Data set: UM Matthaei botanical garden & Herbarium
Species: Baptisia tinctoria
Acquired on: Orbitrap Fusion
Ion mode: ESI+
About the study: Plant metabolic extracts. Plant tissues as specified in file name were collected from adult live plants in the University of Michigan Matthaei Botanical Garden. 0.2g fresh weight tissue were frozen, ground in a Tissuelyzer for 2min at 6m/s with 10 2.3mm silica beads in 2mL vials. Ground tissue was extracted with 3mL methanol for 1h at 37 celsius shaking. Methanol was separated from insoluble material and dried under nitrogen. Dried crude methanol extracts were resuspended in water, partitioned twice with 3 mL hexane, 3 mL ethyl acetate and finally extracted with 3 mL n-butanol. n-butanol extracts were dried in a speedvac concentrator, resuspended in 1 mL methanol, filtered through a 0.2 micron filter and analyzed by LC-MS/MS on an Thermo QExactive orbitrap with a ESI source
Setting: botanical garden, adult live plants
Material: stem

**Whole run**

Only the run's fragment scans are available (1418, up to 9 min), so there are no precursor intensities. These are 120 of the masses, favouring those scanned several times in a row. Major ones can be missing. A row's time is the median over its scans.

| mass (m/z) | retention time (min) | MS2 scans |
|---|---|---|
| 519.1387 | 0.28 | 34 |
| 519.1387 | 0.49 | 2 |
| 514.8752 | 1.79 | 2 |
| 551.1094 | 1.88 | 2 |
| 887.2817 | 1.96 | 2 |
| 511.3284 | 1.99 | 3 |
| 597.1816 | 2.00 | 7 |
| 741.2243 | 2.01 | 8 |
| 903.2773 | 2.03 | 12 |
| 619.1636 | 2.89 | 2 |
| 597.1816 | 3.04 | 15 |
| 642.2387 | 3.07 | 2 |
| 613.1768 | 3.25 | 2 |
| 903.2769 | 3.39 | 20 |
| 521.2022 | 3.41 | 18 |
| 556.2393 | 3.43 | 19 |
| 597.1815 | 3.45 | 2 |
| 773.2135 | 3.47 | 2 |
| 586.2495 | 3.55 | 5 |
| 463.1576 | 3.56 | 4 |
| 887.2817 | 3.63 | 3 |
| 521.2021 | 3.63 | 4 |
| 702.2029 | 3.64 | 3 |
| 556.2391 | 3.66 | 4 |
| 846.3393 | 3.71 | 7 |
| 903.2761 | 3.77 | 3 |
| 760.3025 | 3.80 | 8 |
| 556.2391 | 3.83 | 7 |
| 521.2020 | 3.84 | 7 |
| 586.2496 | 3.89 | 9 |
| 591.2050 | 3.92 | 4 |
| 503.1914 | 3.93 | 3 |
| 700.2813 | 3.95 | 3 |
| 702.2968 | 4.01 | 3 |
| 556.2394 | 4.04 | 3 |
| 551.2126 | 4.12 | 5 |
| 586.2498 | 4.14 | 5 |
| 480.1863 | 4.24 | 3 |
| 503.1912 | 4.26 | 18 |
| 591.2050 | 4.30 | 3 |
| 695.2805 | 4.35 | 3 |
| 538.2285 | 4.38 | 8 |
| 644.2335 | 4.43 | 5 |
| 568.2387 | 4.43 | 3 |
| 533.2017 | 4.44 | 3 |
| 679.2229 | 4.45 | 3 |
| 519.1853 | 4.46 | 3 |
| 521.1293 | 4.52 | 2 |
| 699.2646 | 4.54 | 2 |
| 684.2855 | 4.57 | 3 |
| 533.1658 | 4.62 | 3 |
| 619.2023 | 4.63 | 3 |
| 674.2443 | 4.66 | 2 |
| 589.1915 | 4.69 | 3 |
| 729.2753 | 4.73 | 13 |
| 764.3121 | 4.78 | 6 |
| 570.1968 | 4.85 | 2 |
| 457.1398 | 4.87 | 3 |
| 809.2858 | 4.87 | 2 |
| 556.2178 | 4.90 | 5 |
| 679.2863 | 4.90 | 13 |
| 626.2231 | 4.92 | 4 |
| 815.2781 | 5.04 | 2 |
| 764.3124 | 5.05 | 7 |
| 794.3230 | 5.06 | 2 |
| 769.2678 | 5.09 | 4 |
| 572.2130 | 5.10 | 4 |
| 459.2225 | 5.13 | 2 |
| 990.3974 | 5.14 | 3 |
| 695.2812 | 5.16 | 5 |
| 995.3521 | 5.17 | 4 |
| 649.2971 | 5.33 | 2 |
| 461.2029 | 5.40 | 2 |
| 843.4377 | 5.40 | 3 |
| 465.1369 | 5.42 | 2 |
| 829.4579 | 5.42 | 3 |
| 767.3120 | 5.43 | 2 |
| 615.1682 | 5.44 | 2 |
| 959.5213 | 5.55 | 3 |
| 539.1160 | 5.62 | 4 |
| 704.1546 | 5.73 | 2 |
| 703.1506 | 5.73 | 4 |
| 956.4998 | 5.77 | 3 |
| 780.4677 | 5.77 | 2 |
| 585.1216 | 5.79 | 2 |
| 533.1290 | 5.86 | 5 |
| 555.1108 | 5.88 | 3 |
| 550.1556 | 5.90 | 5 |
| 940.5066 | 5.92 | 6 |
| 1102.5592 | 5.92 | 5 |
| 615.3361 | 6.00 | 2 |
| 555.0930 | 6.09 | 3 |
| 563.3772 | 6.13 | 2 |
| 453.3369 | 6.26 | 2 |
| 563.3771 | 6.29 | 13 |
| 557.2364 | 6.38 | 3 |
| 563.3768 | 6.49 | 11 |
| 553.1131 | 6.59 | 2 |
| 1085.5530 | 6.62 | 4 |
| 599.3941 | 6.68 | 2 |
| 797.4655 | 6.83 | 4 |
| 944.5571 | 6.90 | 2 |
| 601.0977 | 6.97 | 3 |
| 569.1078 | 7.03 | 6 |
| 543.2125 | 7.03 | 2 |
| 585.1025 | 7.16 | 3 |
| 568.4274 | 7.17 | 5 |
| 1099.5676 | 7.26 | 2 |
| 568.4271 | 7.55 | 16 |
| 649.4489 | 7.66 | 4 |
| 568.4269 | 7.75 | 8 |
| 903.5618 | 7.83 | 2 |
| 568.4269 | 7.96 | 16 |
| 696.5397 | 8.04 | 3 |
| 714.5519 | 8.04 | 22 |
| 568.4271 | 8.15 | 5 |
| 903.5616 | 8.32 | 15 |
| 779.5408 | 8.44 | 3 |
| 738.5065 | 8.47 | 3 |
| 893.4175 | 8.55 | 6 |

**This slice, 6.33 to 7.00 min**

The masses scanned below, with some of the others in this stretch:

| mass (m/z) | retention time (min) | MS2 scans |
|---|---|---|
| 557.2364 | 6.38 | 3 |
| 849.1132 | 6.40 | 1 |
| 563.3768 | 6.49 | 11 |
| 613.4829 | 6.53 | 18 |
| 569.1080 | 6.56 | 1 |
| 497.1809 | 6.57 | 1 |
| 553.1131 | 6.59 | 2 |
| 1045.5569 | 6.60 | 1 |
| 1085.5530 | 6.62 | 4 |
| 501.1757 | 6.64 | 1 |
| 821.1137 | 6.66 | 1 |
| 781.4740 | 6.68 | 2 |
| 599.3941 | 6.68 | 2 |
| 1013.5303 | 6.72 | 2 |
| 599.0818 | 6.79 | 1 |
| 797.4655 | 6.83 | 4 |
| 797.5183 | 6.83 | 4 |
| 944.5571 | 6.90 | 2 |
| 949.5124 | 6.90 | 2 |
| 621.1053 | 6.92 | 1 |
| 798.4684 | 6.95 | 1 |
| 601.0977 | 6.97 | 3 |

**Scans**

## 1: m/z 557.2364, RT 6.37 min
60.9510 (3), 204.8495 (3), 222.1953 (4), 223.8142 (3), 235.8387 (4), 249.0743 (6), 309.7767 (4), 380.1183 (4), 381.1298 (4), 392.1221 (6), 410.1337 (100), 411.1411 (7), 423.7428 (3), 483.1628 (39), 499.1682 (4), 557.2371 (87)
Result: Formula candidates: C28H38NaO10+ 0.14.

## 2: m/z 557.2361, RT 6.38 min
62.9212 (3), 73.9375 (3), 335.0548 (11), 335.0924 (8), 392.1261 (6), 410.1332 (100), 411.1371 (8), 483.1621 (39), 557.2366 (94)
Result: Tentative composition C25H40NaO12+. What was isolated is the M+2 isotope of that ion.

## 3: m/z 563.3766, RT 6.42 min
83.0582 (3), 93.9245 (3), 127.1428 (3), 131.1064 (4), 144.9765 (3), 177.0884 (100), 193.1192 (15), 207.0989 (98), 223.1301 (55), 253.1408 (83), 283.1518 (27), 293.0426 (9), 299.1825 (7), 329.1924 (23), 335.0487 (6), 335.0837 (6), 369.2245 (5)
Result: Unknown.

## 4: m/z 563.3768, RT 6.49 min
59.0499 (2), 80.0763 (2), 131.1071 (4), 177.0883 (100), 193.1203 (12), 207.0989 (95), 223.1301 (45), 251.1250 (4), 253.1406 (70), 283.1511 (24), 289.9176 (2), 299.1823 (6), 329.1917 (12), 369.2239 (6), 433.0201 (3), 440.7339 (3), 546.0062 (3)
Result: Formula candidates: C27H56NaO10+ 0.71. Top candidate: [M+Na]+ of C27H56O10. Assuming C27H56NaO10+: assigned ions: 299.1823 C14H28NaO5+, 131.1071 C7H15O2+.

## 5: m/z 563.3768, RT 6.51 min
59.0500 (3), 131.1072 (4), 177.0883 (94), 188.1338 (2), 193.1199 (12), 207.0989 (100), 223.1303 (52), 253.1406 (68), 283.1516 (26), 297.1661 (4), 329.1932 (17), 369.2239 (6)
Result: Formula candidates: C27H56NaO10+ 0.64. Top candidate: [M+Na]+ of C27H56O10. Assuming C27H56NaO10+: peaks explained: 329.1932 C15H30NaO6+, 131.1072 C7H15O2+.

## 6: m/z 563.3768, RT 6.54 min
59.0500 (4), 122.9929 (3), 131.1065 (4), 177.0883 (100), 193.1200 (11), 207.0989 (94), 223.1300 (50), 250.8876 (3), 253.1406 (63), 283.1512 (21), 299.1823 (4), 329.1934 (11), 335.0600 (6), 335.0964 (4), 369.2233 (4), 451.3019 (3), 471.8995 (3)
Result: Formula candidates: C27H56NaO10+ 0.65. Top candidate: [M+Na]+ of C27H56O10. Assuming C27H56NaO10+: assigned product ions: 329.1934 C15H30NaO6+, 299.1823 C14H28NaO5+, 59.0500 C3H7O+.

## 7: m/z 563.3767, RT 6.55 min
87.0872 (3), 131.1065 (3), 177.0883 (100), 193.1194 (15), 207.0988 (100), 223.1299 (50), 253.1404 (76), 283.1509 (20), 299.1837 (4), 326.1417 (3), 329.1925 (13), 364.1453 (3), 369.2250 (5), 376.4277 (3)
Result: Formula candidates: C27H56NaO10+ 0.72. Top candidate: [M+Na]+ of C27H56O10.

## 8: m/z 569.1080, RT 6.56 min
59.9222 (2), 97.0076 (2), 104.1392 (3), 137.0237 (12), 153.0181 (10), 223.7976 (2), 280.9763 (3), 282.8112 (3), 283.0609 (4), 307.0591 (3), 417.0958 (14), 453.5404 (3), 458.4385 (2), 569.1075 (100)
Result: Composition C31H21O11+; not identified further.
Peak assignments:
  137.0237 C7H5O3+
  153.0181 C7H5O4+
  283.0609 C16H11O5+
  417.0958 C24H17O7+
  569.1075 precursor

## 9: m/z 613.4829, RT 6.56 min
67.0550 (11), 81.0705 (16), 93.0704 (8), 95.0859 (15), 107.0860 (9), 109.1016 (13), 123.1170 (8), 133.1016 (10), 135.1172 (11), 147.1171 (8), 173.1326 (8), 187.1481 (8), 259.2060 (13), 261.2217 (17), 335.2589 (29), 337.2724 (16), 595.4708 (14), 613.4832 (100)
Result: Likely formula C39H64O5 ([M+H]+, ion C39H65O5+). Likely class: Glycerolipids.
Peak assignments:
  67.0550 C5H7+
  81.0705 C6H9+
  93.0704 C7H9+
  95.0859 C7H11+
  107.0860 C8H11+
  109.1016 C8H13+
  123.1170 C9H15+
  133.1016 C10H13+
  135.1172 C10H15+
  147.1171 C11H15+
  173.1326 C13H17+
  187.1481 C14H19+
  259.2060 C18H27O+
  261.2217 C18H29O+
  335.2589 C21H35O3+
  595.4708 C39H63O4+ (H2O lost)
  613.4832 precursor

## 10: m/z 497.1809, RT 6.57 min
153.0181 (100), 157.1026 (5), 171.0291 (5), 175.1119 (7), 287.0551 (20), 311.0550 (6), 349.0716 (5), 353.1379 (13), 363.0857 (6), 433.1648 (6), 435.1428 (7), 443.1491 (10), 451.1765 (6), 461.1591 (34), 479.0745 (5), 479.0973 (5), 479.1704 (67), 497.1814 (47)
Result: Tentative composition C27H29O9+.
Peak assignments:
  153.0181 C7H5O4+
  171.0291 C7H7O5+
  175.1119 C12H15O+
  287.0551 C15H11O6+
  311.0550 C17H11O6+
  349.0716 C20H13O6+
  353.1379 C21H21O5+
  363.0857 C21H15O6+
  433.1648 C26H25O6+ (CH2O2 + H2O lost)
  435.1428 C25H23O7+ (C2H6O2 lost)
  443.1491 C27H23O6+ (3 H2O lost)
  451.1765 C26H27O7+ (CH2O2 lost)
  461.1591 C27H25O7+ (2 H2O lost)
  479.1704 C27H27O8+ (H2O lost)
  497.1814 precursor

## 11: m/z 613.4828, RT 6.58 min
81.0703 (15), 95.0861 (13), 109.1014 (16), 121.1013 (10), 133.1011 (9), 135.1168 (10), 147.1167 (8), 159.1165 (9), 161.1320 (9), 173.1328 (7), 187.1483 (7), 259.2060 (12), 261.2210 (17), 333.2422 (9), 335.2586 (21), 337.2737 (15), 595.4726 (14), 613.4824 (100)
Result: Likely formula C39H64O5 ([M+H]+, ion C39H65O5+). Likely class: Glycerolipids.
Peak assignments:
  81.0703 C6H9+
  95.0861 C7H11+
  109.1014 C8H13+
  121.1013 C9H13+
  133.1011 C10H13+
  135.1168 C10H15+
  147.1167 C11H15+
  159.1165 C12H15+
  161.1320 C12H17+
  173.1328 C13H17+
  187.1483 C14H19+
  259.2060 C18H27O+
  261.2210 C18H29O+
  333.2422 C21H33O3+
  335.2586 C21H35O3+
  337.2737 C21H37O3+
  595.4726 C39H63O4+ (H2O lost)
  613.4824 precursor

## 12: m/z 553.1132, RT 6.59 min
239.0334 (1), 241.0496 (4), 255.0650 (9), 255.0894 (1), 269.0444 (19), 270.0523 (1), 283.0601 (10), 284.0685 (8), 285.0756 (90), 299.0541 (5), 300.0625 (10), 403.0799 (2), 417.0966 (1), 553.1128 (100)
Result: Composition C31H21O10+; not identified further.
Peak assignments:
  241.0496 C14H9O4+
  255.0650 C15H11O4+
  269.0444 C15H9O5+
  283.0601 C16H11O5+
  285.0756 C16H13O5+
  299.0541 C16H11O6+
  300.0625 C16H12O6+•
  553.1128 precursor

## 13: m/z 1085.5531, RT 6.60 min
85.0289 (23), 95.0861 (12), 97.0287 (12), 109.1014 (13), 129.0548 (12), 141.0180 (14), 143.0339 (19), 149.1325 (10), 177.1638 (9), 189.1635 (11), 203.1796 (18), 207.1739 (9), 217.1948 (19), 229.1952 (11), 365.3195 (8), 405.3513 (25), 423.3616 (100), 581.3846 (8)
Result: Likely formula C54H84O22 ([M+H]+, ion C54H85O22+).
Peak assignments:
  85.0289 C4H5O2+
  95.0861 C7H11+
  97.0287 C5H5O2+
  109.1014 C8H13+
  129.0548 C6H9O3+
  141.0180 C6H5O4+
  143.0339 C6H7O4+
  149.1325 C11H17+
  177.1638 C13H21+
  189.1635 C14H21+
  203.1796 C15H23+
  207.1739 C14H23O+
  217.1948 C16H25+
  229.1952 C17H25+
  365.3195 C27H41+
  405.3513 C30H45+
  423.3616 C30H47O+

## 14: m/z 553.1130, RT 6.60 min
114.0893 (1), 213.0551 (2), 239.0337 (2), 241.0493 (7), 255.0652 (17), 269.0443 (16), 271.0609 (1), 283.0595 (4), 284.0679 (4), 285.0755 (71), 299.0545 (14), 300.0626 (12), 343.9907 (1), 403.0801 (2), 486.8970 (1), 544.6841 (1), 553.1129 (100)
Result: Composition C31H21O10+; not identified further. Likely class: Flavonoids.
Peak assignments:
  241.0493 C14H9O4+
  255.0652 C15H11O4+
  269.0443 C15H9O5+
  283.0595 C16H11O5+
  285.0755 C16H13O5+
  299.0545 C16H11O6+
  300.0626 C16H12O6+•
  553.1129 precursor

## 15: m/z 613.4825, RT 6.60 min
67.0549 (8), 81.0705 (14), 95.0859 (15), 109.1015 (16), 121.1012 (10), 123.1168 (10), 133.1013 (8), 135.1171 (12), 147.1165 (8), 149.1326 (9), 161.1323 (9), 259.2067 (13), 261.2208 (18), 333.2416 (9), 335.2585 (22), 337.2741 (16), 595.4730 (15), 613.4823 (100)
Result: Likely formula C39H64O5 ([M+H]+, ion C39H65O5+). Likely class: Glycerolipids.
Peak assignments:
  67.0549 C5H7+
  81.0705 C6H9+
  95.0859 C7H11+
  109.1015 C8H13+
  121.1012 C9H13+
  123.1168 C9H15+
  133.1013 C10H13+
  135.1171 C10H15+
  147.1165 C11H15+
  149.1326 C11H17+
  161.1323 C12H17+
  259.2067 C18H27O+
  261.2208 C18H29O+
  333.2416 C21H33O3+
  335.2585 C21H35O3+
  337.2741 C21H37O3+
  595.4730 C39H63O4+ (H2O lost)
  613.4823 precursor

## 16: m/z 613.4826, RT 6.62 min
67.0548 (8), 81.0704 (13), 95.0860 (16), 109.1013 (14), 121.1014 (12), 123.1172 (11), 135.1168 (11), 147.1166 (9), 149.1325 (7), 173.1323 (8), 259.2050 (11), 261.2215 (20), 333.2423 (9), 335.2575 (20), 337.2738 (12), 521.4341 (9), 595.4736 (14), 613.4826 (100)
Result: Likely formula C39H64O5 ([M+H]+, ion C39H65O5+). Likely class: Glycerolipids.
Peak assignments:
  67.0548 C5H7+
  81.0704 C6H9+
  95.0860 C7H11+
  109.1013 C8H13+
  121.1014 C9H13+
  123.1172 C9H15+
  135.1168 C10H15+
  147.1166 C11H15+
  149.1325 C11H17+
  173.1323 C13H17+
  259.2050 C18H27O+
  261.2215 C18H29O+
  333.2423 C21H33O3+
  335.2575 C21H35O3+
  337.2738 C21H37O3+
  521.4341 C36H57O2+ (C3H8O3 lost)
  595.4736 C39H63O4+ (H2O lost)
  613.4826 precursor

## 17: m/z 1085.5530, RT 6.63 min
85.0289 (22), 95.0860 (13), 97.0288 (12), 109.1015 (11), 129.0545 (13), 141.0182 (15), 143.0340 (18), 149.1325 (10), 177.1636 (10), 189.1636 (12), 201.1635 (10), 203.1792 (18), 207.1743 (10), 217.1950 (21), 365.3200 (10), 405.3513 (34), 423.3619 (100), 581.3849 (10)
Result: Likely formula C54H84O22 ([M+H]+, ion C54H85O22+).
Peak assignments:
  85.0289 C4H5O2+
  95.0860 C7H11+
  97.0288 C5H5O2+
  109.1015 C8H13+
  129.0545 C6H9O3+
  141.0182 C6H5O4+
  143.0340 C6H7O4+
  149.1325 C11H17+
  177.1636 C13H21+
  189.1636 C14H21+
  201.1635 C15H21+
  203.1792 C15H23+
  207.1743 C14H23O+
  217.1950 C16H25+
  365.3200 C27H41+
  405.3513 C30H45+
  423.3619 C30H47O+

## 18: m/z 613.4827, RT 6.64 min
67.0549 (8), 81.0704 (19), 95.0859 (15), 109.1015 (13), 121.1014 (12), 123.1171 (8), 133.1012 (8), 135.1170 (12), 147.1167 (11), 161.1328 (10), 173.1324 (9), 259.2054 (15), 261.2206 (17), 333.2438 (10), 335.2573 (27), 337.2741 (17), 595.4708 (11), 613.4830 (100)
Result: Likely formula C39H64O5 ([M+H]+, ion C39H65O5+). Likely class: Glycerolipids.
Peak assignments:
  67.0549 C5H7+
  81.0704 C6H9+
  95.0859 C7H11+
  109.1015 C8H13+
  121.1014 C9H13+
  123.1171 C9H15+
  133.1012 C10H13+
  135.1170 C10H15+
  147.1167 C11H15+
  161.1328 C12H17+
  173.1324 C13H17+
  259.2054 C18H27O+
  261.2206 C18H29O+
  335.2573 C21H35O3+
  337.2741 C21H37O3+
  595.4708 C39H63O4+ (H2O lost)
  613.4830 precursor

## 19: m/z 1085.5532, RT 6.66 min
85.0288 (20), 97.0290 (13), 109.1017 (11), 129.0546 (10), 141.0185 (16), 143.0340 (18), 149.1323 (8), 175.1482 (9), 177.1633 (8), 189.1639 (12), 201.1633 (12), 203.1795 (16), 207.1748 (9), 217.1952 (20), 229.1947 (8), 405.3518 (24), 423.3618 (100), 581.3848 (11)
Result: Likely formula C54H84O22 ([M+H]+, ion C54H85O22+).
Peak assignments:
  85.0288 C4H5O2+
  97.0290 C5H5O2+
  109.1017 C8H13+
  129.0546 C6H9O3+
  141.0185 C6H5O4+
  143.0340 C6H7O4+
  149.1323 C11H17+
  175.1482 C13H19+
  177.1633 C13H21+
  189.1639 C14H21+
  201.1633 C15H21+
  203.1795 C15H23+
  207.1748 C14H23O+
  217.1952 C16H25+
  229.1947 C17H25+
  405.3518 C30H45+
  423.3618 C30H47O+

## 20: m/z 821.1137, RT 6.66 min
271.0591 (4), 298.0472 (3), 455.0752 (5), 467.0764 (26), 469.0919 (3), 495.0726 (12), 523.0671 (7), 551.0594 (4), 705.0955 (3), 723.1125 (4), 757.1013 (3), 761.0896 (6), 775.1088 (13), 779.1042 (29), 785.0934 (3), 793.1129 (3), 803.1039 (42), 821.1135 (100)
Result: Losses from the precursor: H2O to 803.1039, C2H2O to 779.1042, CH2O2 to 775.1088.

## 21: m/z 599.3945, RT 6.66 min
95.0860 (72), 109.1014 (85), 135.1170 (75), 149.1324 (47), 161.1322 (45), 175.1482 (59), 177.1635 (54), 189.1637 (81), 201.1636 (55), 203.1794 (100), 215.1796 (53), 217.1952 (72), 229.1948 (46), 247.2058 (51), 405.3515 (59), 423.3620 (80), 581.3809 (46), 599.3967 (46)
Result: Composition C36H55O7+; not identified further.
Peak assignments:
  95.0860 C7H11+
  109.1014 C8H13+
  135.1170 C10H15+
  149.1324 C11H17+
  161.1322 C12H17+
  175.1482 C13H19+
  177.1635 C13H21+
  189.1637 C14H21+
  201.1636 C15H21+
  203.1794 C15H23+
  215.1796 C16H23+
  217.1952 C16H25+
  229.1948 C17H25+
  247.2058 C17H27O+
  405.3515 C30H45+
  423.3620 C30H47O+
  599.3967 precursor

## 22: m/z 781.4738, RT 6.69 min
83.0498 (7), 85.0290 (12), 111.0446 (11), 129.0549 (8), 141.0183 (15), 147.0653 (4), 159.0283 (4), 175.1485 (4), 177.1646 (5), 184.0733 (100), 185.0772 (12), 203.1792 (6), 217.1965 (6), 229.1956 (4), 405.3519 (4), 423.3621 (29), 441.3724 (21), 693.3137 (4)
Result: Fragments with one fitting formula: 141.0183 C6H5O4+, 129.0549 C6H9O3+, 111.0446 C6H7O2+, 85.0290 C4H5O2+.

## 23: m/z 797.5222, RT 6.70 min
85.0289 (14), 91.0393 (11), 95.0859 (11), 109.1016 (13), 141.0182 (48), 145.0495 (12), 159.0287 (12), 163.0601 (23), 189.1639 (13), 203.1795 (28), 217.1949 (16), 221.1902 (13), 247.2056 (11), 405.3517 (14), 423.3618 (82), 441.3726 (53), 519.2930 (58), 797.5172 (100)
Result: Fragments with one fitting formula: 163.0601 C6H11O5+, 159.0287 C6H7O5+, 145.0495 C6H9O4+, 141.0182 C6H5O4+, 109.1016 C8H13+, 95.0859 C7H11+, 91.0393 C3H7O3+, 85.0289 C4H5O2+. Commonly read as 163.0601 (hexose oxonium), though other structures fit.

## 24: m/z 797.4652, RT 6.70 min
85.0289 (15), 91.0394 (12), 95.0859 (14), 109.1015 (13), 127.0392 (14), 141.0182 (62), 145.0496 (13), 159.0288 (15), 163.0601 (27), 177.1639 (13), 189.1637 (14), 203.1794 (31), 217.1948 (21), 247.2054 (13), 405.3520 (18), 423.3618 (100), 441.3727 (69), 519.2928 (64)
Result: Tentatively Soyasaponin III, CC1(C)CC(O)C2(C)CCC3(C)C(=CCC4C5(C)CCC(OC6OC(C(=O)O)C(O)C(O)C6OC6OC(CO)C(O)C(O)C6O)C(C)(CO)C5CCC43C)C2C1 or a related isomer (C42H68O14, [M+H]+).
Peak assignments:
  85.0289 C4H5O2+
  91.0394 C3H7O3+
  95.0859 C7H11+
  109.1015 C8H13+
  127.0392 C6H7O3+
  141.0182 C6H5O4+
  145.0496 C6H9O4+
  159.0288 C6H7O5+
  163.0601 C6H11O5+
  177.1639 C13H21+
  189.1637 C14H21+
  203.1794 C15H23+
  217.1948 C16H25+
  247.2054 C17H27O+
  405.3520 C30H45+
  423.3618 C30H47O+
  441.3727 C30H49O2+
Structure candidates for C42H68O14 [M+H]+, most likely first:
  Soyasaponin III, CC1(C)CC(O)C2(C)CCC3(C)C(=CCC4C5(C)CCC(OC6OC(C(=O)O)C(O)C(O)C6OC6OC(CO)C(O)C(O)C6O)C(C)(CO)C5CCC43C)C2C1 (29%)
  something else (71%)

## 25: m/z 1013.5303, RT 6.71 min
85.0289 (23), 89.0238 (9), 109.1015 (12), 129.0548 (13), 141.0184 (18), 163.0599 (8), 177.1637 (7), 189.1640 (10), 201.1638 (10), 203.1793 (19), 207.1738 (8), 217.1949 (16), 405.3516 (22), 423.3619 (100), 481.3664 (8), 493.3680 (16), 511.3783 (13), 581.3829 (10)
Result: Composition C51H81O20+; not identified further.
Peak assignments:
  85.0289 C4H5O2+
  89.0238 C3H5O3+
  109.1015 C8H13+
  129.0548 C6H9O3+
  141.0184 C6H5O4+
  163.0599 C6H11O5+
  177.1637 C13H21+
  189.1640 C14H21+
  201.1638 C15H21+
  203.1793 C15H23+
  207.1738 C14H23O+
  217.1949 C16H25+
  405.3516 C30H45+
  423.3619 C30H47O+
  481.3664 C32H49O3+
  493.3680 C33H49O3+
  511.3783 C33H51O4+
  581.3829 C36H53O6+
Structure candidates for C51H80O20 [M+H]+, most likely first:
  CC1OC(OC2C(OC3C(OC4CCC5(C)C(CCC6(C)C5CC=C5C7CC(C)(C)CC(OC=CC(=O)O)C7(C)CCC56C)C4(C)CO)OC(C(=O)O)C(O)C3O)OC(CO)C(O)C2O)C(O)C(O)C1O (20%)
  something else (80%)

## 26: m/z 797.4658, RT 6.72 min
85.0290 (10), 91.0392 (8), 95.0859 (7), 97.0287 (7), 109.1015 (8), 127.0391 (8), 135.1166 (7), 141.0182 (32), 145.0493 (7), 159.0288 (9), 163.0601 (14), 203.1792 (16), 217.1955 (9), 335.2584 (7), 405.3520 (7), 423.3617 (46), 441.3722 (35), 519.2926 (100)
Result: Composition C42H69O14+; not identified further.
Peak assignments:
  85.0290 C4H5O2+
  91.0392 C3H7O3+
  95.0859 C7H11+
  97.0287 C5H5O2+
  109.1015 C8H13+
  127.0391 C6H7O3+
  135.1166 C10H15+
  141.0182 C6H5O4+
  145.0493 C6H9O4+
  159.0288 C6H7O5+
  163.0601 C6H11O5+
  203.1792 C15H23+
  217.1955 C16H25+
  335.2584 C21H35O3+
  405.3520 C30H45+
  423.3617 C30H47O+
  441.3722 C30H49O2+

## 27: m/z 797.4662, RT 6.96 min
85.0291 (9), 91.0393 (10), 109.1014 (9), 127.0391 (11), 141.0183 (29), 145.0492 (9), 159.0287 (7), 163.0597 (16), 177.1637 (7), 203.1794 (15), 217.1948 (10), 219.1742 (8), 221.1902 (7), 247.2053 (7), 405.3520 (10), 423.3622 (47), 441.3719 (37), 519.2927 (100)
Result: Tentative composition C42H69O14+.
Peak assignments:
  85.0291 C4H5O2+
  91.0393 C3H7O3+
  109.1014 C8H13+
  127.0391 C6H7O3+
  141.0183 C6H5O4+
  145.0492 C6H9O4+
  159.0287 C6H7O5+
  163.0597 C6H11O5+
  177.1637 C13H21+
  203.1794 C15H23+
  217.1948 C16H25+
  219.1742 C15H23O+
  221.1902 C15H25O+
  247.2053 C17H27O+
  405.3520 C30H45+
  423.3622 C30H47O+
  441.3719 C30H49O2+

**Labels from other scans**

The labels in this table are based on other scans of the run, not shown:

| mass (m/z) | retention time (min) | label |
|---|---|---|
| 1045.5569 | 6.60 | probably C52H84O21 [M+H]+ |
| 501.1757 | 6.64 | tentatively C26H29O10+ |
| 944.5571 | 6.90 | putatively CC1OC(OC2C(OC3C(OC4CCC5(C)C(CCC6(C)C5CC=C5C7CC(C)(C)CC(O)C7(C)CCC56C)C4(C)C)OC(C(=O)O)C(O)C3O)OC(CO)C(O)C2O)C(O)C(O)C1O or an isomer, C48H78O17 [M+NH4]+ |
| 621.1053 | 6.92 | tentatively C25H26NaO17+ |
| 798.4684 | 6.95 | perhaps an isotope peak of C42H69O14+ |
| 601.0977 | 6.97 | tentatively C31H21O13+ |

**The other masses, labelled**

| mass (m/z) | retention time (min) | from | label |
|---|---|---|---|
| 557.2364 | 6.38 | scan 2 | perhaps an isotope peak of C25H40NaO12+ |
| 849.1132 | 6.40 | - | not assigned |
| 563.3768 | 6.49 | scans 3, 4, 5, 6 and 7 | not assigned |
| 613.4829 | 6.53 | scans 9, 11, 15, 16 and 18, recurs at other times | probably C39H64O5 [M+H]+ (perhaps background, or a peak's tail) |
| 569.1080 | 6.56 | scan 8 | C31H21O11+ |
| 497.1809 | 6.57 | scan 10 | tentatively C27H29O9+ |
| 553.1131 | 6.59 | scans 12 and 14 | C31H21O10+ |
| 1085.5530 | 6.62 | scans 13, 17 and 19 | probably C54H84O22 [M+H]+ |
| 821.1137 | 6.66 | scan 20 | not assigned |
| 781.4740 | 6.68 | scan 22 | not assigned |
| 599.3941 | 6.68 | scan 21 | C36H55O7+ |
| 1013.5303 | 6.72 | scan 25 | C51H81O20+ |
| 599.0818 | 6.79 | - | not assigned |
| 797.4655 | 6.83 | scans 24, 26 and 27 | tentatively Soyasaponin III or an isomer, C42H68O14 [M+H]+ |
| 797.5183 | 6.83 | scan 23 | not assigned |
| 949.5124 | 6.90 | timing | probably [M+Na]+ of the molecule that gives 944.5571 (C48H78O17) |

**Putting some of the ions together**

- At 6.90 min, 2 masses probably come from one molecule, putatively CC1OC(OC2C(OC3C(OC4CCC5(C)C(CCC6(C)C5CC=C5C7CC(C)(C)CC(O)C7(C)CCC56C)C4(C)C)OC(C(=O)O)C(O)C3O)OC(CO)C(O)C2O)C(O)C(O)C1O or an isomer (C48H78O17): 944.5571 [M+NH4]+ and 949.5124 [M+Na]+.